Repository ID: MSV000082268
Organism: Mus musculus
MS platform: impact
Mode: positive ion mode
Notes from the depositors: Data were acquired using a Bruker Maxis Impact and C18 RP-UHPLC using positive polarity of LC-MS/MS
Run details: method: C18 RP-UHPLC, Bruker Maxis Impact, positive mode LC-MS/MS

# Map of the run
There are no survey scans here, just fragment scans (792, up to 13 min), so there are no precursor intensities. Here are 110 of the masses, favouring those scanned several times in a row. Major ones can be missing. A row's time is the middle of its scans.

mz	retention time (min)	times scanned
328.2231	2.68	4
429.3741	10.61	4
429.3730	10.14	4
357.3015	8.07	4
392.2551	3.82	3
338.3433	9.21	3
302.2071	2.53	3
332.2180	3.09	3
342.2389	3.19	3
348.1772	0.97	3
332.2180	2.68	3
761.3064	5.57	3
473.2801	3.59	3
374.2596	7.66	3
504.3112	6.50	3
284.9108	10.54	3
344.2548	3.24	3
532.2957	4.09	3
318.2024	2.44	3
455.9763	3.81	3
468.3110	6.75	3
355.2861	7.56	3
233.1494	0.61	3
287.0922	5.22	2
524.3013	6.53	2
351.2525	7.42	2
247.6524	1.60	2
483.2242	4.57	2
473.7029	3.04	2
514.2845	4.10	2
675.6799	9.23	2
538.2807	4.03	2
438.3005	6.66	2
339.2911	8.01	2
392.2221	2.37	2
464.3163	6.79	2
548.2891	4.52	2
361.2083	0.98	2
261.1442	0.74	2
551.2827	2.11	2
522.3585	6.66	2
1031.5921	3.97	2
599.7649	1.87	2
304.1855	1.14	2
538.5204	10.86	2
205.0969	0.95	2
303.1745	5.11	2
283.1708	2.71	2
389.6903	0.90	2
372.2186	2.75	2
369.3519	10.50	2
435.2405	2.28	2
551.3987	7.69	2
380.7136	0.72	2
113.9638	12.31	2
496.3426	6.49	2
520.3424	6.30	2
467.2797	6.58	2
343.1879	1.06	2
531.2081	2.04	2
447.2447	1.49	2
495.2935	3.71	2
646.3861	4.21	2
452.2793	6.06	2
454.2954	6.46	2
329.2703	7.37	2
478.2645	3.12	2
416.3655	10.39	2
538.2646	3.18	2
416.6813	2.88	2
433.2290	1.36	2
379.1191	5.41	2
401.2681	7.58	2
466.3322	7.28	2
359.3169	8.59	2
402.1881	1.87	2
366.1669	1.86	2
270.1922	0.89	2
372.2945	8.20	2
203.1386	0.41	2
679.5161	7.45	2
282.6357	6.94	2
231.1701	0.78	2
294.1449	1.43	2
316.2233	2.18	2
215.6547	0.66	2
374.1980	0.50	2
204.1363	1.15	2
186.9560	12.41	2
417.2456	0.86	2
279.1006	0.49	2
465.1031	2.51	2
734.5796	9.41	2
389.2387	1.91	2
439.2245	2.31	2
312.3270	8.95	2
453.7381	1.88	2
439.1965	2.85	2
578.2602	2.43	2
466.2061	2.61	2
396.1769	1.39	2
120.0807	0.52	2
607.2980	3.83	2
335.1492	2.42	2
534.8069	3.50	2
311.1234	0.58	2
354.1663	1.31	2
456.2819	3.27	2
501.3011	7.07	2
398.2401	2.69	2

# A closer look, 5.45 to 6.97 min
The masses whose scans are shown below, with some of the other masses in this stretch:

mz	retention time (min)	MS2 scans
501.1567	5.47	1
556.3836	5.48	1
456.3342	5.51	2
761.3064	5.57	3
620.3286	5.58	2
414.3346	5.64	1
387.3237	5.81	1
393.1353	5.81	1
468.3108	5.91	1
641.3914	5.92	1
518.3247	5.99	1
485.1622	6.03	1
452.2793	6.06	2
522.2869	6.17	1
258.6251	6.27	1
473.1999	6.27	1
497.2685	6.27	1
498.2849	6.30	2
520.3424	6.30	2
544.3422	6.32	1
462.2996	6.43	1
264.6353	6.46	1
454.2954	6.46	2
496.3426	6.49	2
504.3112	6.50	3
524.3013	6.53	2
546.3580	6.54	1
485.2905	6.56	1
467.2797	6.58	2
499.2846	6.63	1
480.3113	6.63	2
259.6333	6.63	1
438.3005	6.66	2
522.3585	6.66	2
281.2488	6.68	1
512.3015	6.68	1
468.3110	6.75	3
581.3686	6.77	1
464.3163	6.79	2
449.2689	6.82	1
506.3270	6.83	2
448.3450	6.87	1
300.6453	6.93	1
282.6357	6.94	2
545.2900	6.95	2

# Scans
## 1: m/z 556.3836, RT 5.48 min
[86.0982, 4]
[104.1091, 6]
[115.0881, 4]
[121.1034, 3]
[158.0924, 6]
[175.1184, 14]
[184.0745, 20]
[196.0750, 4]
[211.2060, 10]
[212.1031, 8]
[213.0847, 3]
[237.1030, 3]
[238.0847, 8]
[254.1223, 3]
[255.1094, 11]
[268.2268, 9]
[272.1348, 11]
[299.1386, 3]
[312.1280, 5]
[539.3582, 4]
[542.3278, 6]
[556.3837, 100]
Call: Losses from the precursor: NH3 to 539.3582. Small ions: 115.0881 C5H11N2O+, 86.0982 C5H12N+. No confident formula. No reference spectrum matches.

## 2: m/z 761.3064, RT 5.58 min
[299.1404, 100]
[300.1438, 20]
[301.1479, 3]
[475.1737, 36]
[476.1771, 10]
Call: [M+H]+ of C39H44N4O12; a weak lead is Bilirubin glucuronide, C=CC1=C(C)C(=Cc2[nH]c(Cc3[nH]c(C=C4NC(=O)C(C)=C4C=C)c(C)c3CCC(=O)O)c(CCC(=O)OC3OC(C(=O)O)C(O)C(O)C3O)c2C)NC1=O or something close to it. (p = 0.53). Likely class: Tetrapyrroles and derivatives.
Ranked candidates for C39H44N4O12 [M+H]+: Bilirubin glucuronide, C=CC1=C(C)C(=Cc2[nH]c(Cc3[nH]c(C=C4NC(=O)C(C)=C4C=C)c(C)c3CCC(=O)O)c(CCC(=O)OC3OC(C(=O)O)C(O)C(O)C3O)c2C)NC1=O 23%; mono(glucosyluronic acid)bilirubin, C=CC1=C(C)C(=Cc2[nH]c(Cc3[nH]c(C=C4NC(=O)C(C)=C4C=C)c(C)c3CCC(=O)OC3OC(C(=O)O)C(O)C(O)C3O)c(CCC(=O)O)c2C)NC1=O 21%; C=CC1=C(C)C(=Cc2[nH]c(Cc3[nH]c(C=C4NC(=O)C(C)=C4C=C)c(C)c3CCC(=O)O)c(CCC(=O)OC3C(O)C(O)OC(C(=O)O)C3O)c2C)NC1=O 3%; C=CC1=C(C)C(=Cc2[nH]c(Cc3[nH]c(C=C4NC(=O)C(C)=C4C=C)c(C)c3CCC(=O)O)c(CCC(=O)OC3C(O)OC(C(=O)O)C(O)C3O)c2C)NC1=O 3%; other 50%
Peaks: 299.1404: C17H19N2O3+

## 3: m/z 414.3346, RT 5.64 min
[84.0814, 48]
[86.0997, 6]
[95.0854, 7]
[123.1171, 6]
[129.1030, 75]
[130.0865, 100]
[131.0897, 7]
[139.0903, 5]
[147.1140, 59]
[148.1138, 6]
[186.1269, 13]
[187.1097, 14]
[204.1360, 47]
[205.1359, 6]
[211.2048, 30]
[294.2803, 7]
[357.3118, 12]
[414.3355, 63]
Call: Likely formula C22H43N3O4 ([M+H]+, ion C22H44N3O4+). (p = 0.91). Likely class: Carboxylic acids and derivatives.
Ranked candidates for C22H43N3O4 [M+H]+: CCCCCCCCCCCCCC(=O)NCCCCC(NC(=O)CN)C(=O)O (in silico) 8%; CCCCCCCCCCCCCC(=O)NCC(=O)NC(CCCCN)C(=O)O (in silico) 7%; other 85%
Peaks: 84.0814: C5H10N+; 95.0854: C7H11+; 123.1171: C9H15+; 129.1030: C6H13N2O+; 130.0865: C6H12NO2+; 147.1140: C6H15N2O2+; 148.1138: C10H14N+; 186.1269: C13H16N+; 187.1097: C8H15N2O3+; 205.1359: C12H17N2O+; 294.2803: C19H36NO+; 357.3118: C20H41N2O3+ (loss of C2H3NO); 414.3355: precursor

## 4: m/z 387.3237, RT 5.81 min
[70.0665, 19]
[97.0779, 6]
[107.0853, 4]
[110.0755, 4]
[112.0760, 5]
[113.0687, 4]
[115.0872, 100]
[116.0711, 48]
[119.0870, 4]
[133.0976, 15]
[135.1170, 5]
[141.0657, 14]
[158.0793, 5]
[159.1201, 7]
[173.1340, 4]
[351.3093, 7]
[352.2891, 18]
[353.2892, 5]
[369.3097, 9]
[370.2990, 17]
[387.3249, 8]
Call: [M+H]+ of C21H42N2O4; a weak lead is 3-hydroxyhexadecanoyl ornithine, CCCCCCCCCCCCCC(O)CC(=O)NC(CCCN)C(=O)O or something close to it. (p = 0.58). Likely class: Carboxylic acids and derivatives.
Ranked candidates for C21H42N2O4 [M+H]+: 3-hydroxyhexadecanoyl ornithine, CCCCCCCCCCCCCC(O)CC(=O)NC(CCCN)C(=O)O 28%; other 72%
Peaks: 70.0665: C4H8N+; 97.0779: C5H9N2+; 112.0760: C6H10NO+; 115.0872: C5H11N2O+; 116.0711: C5H10NO2+; 119.0870: C9H11+; 133.0976: C5H13N2O2+; 135.1170: C10H15+; 141.0657: C6H9N2O2+; 173.1340: C13H17+; 352.2891: C21H38NO3+ (loss of H2O + NH3); 369.3097: C21H41N2O3+ (loss of H2O); 370.2990: C21H40NO4+ (loss of NH3); 387.3249: precursor

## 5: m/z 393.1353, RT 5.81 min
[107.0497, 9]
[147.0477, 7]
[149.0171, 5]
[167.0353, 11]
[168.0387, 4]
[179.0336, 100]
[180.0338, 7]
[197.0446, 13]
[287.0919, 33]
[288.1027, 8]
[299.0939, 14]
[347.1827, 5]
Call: Likely formula C23H20O6 ([M+H]+, ion C23H21O6+). (p = 0.97). Likely class: Diarylheptanoids.
Ranked candidates for C23H20O6 [M+H]+: COc1cc(O)c(Cc2ccccc2O)c(O)c1C(=O)C=Cc1ccc(O)cc1 17%; methylphelligrin A, COc1cc2c(c(O)c1Cc1ccccc1O)C(=O)CC(c1ccc(O)cc1)O2 14%; Methylphelligrin B, COc1cc(O)c2c(c1Cc1ccccc1O)OC(c1ccc(O)cc1)CC2=O 11%; COc1cc(O)c(Cc2ccccc2O)c2c1C(=O)CC(c1ccc(O)cc1)O2 (in silico) 10%; other 48%
Peaks: 107.0497: C7H7O+; 167.0353: C8H7O4+; 179.0336: C9H7O4+; 197.0446: C9H9O5+; 287.0919: C16H15O5+; 299.0939: C17H15O5+ (loss of C6H6O)

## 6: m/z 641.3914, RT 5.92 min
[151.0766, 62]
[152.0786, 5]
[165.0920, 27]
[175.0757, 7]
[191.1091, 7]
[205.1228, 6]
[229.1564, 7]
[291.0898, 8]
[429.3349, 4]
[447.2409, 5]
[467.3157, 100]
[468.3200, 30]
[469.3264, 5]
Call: Ion formula probably C34H57O11+. This scan alone may not settle the call. Much of the strong signal is not assigned to this ion.

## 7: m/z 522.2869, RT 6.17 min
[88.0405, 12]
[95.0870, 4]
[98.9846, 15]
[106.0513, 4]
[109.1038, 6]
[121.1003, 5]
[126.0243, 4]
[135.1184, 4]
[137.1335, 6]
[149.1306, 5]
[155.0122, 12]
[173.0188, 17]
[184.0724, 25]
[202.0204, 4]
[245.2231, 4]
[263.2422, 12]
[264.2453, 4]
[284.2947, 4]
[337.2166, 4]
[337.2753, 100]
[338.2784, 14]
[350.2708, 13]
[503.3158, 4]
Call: A weak lead: LPS 18:2, C24H44NO9P, [M+H]+. This scan alone may not settle the call. (p = 0.61).
Peaks: 88.0405: C3H6NO2+; 98.9846: H4O4P+; 106.0513: C3H8NO3+; 121.1003: C9H13+; 135.1184: C10H15+; 137.1335: C10H17+; 184.0724: C5H15NO4P+; 284.2947: C18H38NO+; 337.2753: C21H37O3+; 350.2708: C21H36NO3+

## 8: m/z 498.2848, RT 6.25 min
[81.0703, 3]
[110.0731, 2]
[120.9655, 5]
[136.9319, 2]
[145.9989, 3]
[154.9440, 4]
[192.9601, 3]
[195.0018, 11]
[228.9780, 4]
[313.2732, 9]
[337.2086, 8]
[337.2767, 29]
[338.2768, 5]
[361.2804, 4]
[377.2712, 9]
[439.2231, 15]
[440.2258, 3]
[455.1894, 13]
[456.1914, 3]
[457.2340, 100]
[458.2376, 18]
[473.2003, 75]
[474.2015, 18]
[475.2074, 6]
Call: Ion formula probably C22H45NO9P+. Much of the strong signal is not assigned to this ion.

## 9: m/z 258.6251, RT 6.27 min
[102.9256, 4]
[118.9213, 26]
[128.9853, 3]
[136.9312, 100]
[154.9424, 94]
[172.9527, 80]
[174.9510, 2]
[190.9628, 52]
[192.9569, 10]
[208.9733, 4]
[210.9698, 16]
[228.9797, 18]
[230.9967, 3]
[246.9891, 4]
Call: Likely inorganic or metal-containing ion. (p = 0.80)

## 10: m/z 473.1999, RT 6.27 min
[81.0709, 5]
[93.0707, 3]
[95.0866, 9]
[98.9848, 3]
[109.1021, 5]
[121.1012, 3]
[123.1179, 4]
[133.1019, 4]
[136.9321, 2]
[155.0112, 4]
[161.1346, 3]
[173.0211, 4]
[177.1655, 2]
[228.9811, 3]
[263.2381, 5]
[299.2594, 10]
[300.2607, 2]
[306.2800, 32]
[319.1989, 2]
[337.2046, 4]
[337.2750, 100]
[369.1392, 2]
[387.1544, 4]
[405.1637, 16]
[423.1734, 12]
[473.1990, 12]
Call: Small ions: 109.1021 C8H13+, 95.0866 C7H11+. No confident formula. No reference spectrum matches.

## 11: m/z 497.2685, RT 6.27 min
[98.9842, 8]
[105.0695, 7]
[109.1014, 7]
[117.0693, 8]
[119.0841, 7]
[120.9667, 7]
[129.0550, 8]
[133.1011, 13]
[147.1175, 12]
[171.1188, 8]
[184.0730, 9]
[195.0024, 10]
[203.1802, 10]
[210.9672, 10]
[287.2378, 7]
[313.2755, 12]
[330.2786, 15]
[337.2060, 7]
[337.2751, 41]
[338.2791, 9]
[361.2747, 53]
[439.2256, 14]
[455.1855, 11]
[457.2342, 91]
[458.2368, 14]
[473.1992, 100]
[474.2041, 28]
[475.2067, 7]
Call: Small ions: 147.1175 C11H15+. No confident formula. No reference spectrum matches.

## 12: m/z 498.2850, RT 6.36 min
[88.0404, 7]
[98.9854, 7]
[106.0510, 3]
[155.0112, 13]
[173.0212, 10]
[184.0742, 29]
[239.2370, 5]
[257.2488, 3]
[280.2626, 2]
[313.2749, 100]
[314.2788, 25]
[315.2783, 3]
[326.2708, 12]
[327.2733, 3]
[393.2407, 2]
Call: A weak lead: LPS 16:0, C22H44NO9P, [M+H]+. (p = 0.69).
Peaks: 88.0404: C3H6NO2+; 98.9854: H4O4P+; 155.0112: C3H8O5P+; 173.0212: C3H10O6P+; 184.0742: C5H15NO4P+; 239.2370: C16H31O+; 313.2749: C19H37O3+; 326.2708: C19H36NO3+

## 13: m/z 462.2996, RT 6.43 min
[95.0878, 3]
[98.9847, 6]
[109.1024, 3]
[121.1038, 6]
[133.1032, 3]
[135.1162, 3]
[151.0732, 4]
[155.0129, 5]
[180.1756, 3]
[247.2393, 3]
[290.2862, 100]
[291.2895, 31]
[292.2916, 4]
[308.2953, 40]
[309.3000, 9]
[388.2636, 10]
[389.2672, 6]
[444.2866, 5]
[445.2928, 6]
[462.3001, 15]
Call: Probably LPE O-18:3, C23H44NO6P, as [M+H]+. (p = 0.88).
Peaks: 98.9847: H4O4P+; 290.2862: C20H36N+; 308.2953: C20H38NO+; 388.2636: C20H39NO4P+ (loss of C3H6O2); 444.2866: C23H43NO5P+ (loss of H2O); 462.3001: precursor

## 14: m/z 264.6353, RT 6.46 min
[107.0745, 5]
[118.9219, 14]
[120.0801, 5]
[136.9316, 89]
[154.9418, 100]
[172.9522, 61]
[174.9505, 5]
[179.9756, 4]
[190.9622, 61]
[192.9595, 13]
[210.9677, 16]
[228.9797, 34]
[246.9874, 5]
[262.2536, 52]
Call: Likely inorganic or metal-containing ion. (p = 0.80)

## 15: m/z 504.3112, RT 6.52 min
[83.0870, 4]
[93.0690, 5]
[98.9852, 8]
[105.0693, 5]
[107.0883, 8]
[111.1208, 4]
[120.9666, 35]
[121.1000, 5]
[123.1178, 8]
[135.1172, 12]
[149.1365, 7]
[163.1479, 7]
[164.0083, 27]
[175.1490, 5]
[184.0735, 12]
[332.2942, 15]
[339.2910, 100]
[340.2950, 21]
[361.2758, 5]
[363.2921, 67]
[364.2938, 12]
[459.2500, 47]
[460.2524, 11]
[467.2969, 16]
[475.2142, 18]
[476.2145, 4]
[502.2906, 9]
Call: Ion formula probably C25H47NO7P+. (p = 0.66).
Peaks: 83.0870: C6H11+; 93.0690: C7H9+; 98.9852: H4O4P+; 105.0693: C8H9+; 121.1000: C9H13+; 123.1178: C9H15+; 135.1172: C10H15+; 163.1479: C12H19+; 175.1490: C13H19+; 184.0735: C5H15NO4P+; 332.2942: C22H38NO+; 339.2910: C21H39O3+; 361.2758: C23H37O3+; 363.2921: C23H39O3+; 459.2500: C23H40O7P+ (loss of C2H7N)

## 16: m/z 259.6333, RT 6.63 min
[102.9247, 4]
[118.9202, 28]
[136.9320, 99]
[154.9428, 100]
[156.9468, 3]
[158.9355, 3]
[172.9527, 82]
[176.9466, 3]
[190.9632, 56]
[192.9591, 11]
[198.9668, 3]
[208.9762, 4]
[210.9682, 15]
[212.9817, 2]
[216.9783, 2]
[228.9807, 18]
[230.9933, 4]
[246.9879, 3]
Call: Likely inorganic or metal-containing ion. (p = 0.80)

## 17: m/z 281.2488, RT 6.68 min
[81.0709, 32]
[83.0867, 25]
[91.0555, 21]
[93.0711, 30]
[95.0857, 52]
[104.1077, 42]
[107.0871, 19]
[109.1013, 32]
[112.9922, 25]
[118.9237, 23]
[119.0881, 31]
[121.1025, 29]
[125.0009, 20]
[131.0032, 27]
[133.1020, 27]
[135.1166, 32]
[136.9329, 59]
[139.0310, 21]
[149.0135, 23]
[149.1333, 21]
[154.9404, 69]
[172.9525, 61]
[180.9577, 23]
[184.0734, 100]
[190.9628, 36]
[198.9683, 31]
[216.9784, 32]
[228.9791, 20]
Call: Small ions: 149.1333 C11H17+, 121.1025 C9H13+, 107.0871 C8H11+, 93.0711 C7H9+, 83.0867 C6H11+, 81.0709 C6H9+. No confident formula. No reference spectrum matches.

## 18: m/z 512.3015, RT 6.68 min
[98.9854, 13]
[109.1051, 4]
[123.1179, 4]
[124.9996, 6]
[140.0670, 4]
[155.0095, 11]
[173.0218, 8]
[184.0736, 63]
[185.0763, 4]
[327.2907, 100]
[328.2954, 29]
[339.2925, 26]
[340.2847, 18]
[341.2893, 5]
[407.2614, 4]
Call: A weak lead: LPS 17:0, C23H46NO9P, [M+H]+. (p = 0.63).
Peaks: 98.9854: H4O4P+; 124.9996: C2H6O4P+; 155.0095: C3H8O5P+; 173.0218: C3H10O6P+; 184.0736: C5H15NO4P+; 327.2907: C20H39O3+; 339.2925: C21H39O3+; 340.2847: C20H38NO3+

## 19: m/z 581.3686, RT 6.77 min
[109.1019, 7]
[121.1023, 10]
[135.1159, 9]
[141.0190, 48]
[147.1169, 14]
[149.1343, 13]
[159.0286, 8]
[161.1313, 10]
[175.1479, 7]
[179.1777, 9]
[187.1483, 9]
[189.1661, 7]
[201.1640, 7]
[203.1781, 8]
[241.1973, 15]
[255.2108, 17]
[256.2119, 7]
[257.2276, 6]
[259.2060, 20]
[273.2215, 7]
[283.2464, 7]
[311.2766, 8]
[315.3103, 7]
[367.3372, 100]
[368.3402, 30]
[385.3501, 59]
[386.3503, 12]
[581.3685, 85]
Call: Small ions: 149.1343 C11H17+, 121.1023 C9H13+, 109.1019 C8H13+. No confident formula. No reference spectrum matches.

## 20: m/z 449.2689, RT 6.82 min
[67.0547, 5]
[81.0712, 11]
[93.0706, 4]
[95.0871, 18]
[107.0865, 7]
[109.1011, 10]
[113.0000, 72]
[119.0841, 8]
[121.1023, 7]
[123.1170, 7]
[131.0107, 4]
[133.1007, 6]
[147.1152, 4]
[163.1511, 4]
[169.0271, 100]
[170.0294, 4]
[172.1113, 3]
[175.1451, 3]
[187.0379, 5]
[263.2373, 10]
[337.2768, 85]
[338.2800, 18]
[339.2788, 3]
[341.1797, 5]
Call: [M+H]+ of C22H41O7P; a weak lead is CCCCCC=CCC=CCCCCCCCC(=O)OCC(O)COP(=O)(O)OC or something close to it. (p = 0.57). Likely class: Glycerophospholipids.
Peaks: 67.0547: C5H7+; 81.0712: C6H9+; 93.0706: C7H9+; 95.0871: C7H11+; 107.0865: C8H11+; 109.1011: C8H13+; 113.0000: CH6O4P+; 121.1023: C9H13+; 123.1170: C9H15+; 133.1007: C10H13+; 169.0271: C4H10O5P+; 263.2373: C18H31O+; 337.2768: C21H37O3+

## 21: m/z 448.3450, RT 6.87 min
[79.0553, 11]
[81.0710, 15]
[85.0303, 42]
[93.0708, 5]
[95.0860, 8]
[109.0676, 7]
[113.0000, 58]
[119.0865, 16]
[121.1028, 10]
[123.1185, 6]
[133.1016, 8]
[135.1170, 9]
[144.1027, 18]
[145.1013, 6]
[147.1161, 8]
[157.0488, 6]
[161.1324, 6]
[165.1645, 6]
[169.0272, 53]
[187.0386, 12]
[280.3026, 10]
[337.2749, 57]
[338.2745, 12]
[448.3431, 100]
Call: Composition C27H46NO4+; not identified further. This scan alone may not settle the call. (p = 0.95).
Peaks: 79.0553: C6H7+; 81.0710: C6H9+; 93.0708: C7H9+; 95.0860: C7H11+; 119.0865: C9H11+; 121.1028: C9H13+; 123.1185: C9H15+; 133.1016: C10H13+; 135.1170: C10H15+; 144.1027: C7H14NO2+; 145.1013: C11H13+; 147.1161: C11H15+; 157.0488: C7H9O4+; 161.1324: C12H17+; 165.1645: C12H21+; 187.0386: C11H7O3+; 280.3026: C19H38N+; 337.2749: C21H37O3+; 448.3431: precursor

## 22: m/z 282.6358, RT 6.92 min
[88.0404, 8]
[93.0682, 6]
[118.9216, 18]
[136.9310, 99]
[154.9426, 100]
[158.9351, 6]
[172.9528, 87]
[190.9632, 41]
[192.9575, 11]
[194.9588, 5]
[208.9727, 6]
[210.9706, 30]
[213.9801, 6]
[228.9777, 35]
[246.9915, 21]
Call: Likely inorganic or metal-containing ion. (p = 0.80)

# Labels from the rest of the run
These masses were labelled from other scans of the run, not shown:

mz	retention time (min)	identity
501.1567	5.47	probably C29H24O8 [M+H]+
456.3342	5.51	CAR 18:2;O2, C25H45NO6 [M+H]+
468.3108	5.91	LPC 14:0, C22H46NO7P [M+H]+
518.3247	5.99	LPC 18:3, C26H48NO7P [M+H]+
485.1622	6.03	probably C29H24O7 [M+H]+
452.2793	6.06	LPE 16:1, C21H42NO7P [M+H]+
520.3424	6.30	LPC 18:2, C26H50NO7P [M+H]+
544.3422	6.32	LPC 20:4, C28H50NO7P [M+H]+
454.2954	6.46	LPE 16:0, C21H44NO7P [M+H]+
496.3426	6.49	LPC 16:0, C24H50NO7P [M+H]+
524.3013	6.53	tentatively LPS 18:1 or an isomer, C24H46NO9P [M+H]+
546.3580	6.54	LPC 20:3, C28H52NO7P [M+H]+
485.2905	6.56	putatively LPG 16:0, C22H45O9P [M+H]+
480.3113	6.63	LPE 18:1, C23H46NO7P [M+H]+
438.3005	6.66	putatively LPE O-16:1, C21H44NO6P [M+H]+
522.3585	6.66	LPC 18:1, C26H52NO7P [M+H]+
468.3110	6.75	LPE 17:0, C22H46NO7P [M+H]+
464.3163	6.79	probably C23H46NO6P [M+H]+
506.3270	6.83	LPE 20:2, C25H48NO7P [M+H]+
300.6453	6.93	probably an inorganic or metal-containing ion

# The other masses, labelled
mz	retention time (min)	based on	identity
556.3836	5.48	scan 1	unassigned
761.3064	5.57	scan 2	tentatively Bilirubin glucuronide or an isomer, C39H44N4O12 [M+H]+
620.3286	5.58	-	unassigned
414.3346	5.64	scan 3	probably C22H43N3O4 [M+H]+
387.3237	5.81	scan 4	tentatively 3-hydroxyhexadecanoyl ornithine or an isomer, C21H42N2O4 [M+H]+
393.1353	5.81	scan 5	probably C23H20O6 [M+H]+
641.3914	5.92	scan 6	tentatively C34H57O11+ (the spectrum may be mixed)
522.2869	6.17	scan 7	tentatively LPS 18:2, C24H44NO9P [M+H]+
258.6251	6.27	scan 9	probably an inorganic or metal-containing ion
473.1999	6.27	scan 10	unassigned
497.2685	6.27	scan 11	unassigned
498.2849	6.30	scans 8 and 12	tentatively LPS 16:0, C22H44NO9P [M+H]+
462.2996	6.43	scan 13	likely LPE O-18:3, C23H44NO6P [M+H]+
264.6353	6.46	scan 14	probably an inorganic or metal-containing ion
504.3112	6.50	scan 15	tentatively C25H47NO7P+
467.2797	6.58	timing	probably [M+H-H2O]+ of the molecule that gives 485.2905 (putatively LPG 16:0)
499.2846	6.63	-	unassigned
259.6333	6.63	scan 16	probably an inorganic or metal-containing ion
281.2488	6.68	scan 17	unassigned
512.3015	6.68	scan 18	tentatively LPS 17:0, C23H46NO9P [M+H]+
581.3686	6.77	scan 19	unassigned
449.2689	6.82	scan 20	tentatively CCCCCC=CCC=CCCCCCCCC(=O)OCC(O)COP(=O)(O)OC or an isomer, C22H41O7P [M+H]+
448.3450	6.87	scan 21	probably C27H46NO4+
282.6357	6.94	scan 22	probably an inorganic or metal-containing ion
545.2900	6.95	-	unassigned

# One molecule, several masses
- At 6.56 min, 2 masses probably come from one molecule, putatively LPG 16:0 (C22H45O9P): 485.2905 [M+H]+ and 467.2797 [M+H-H2O]+.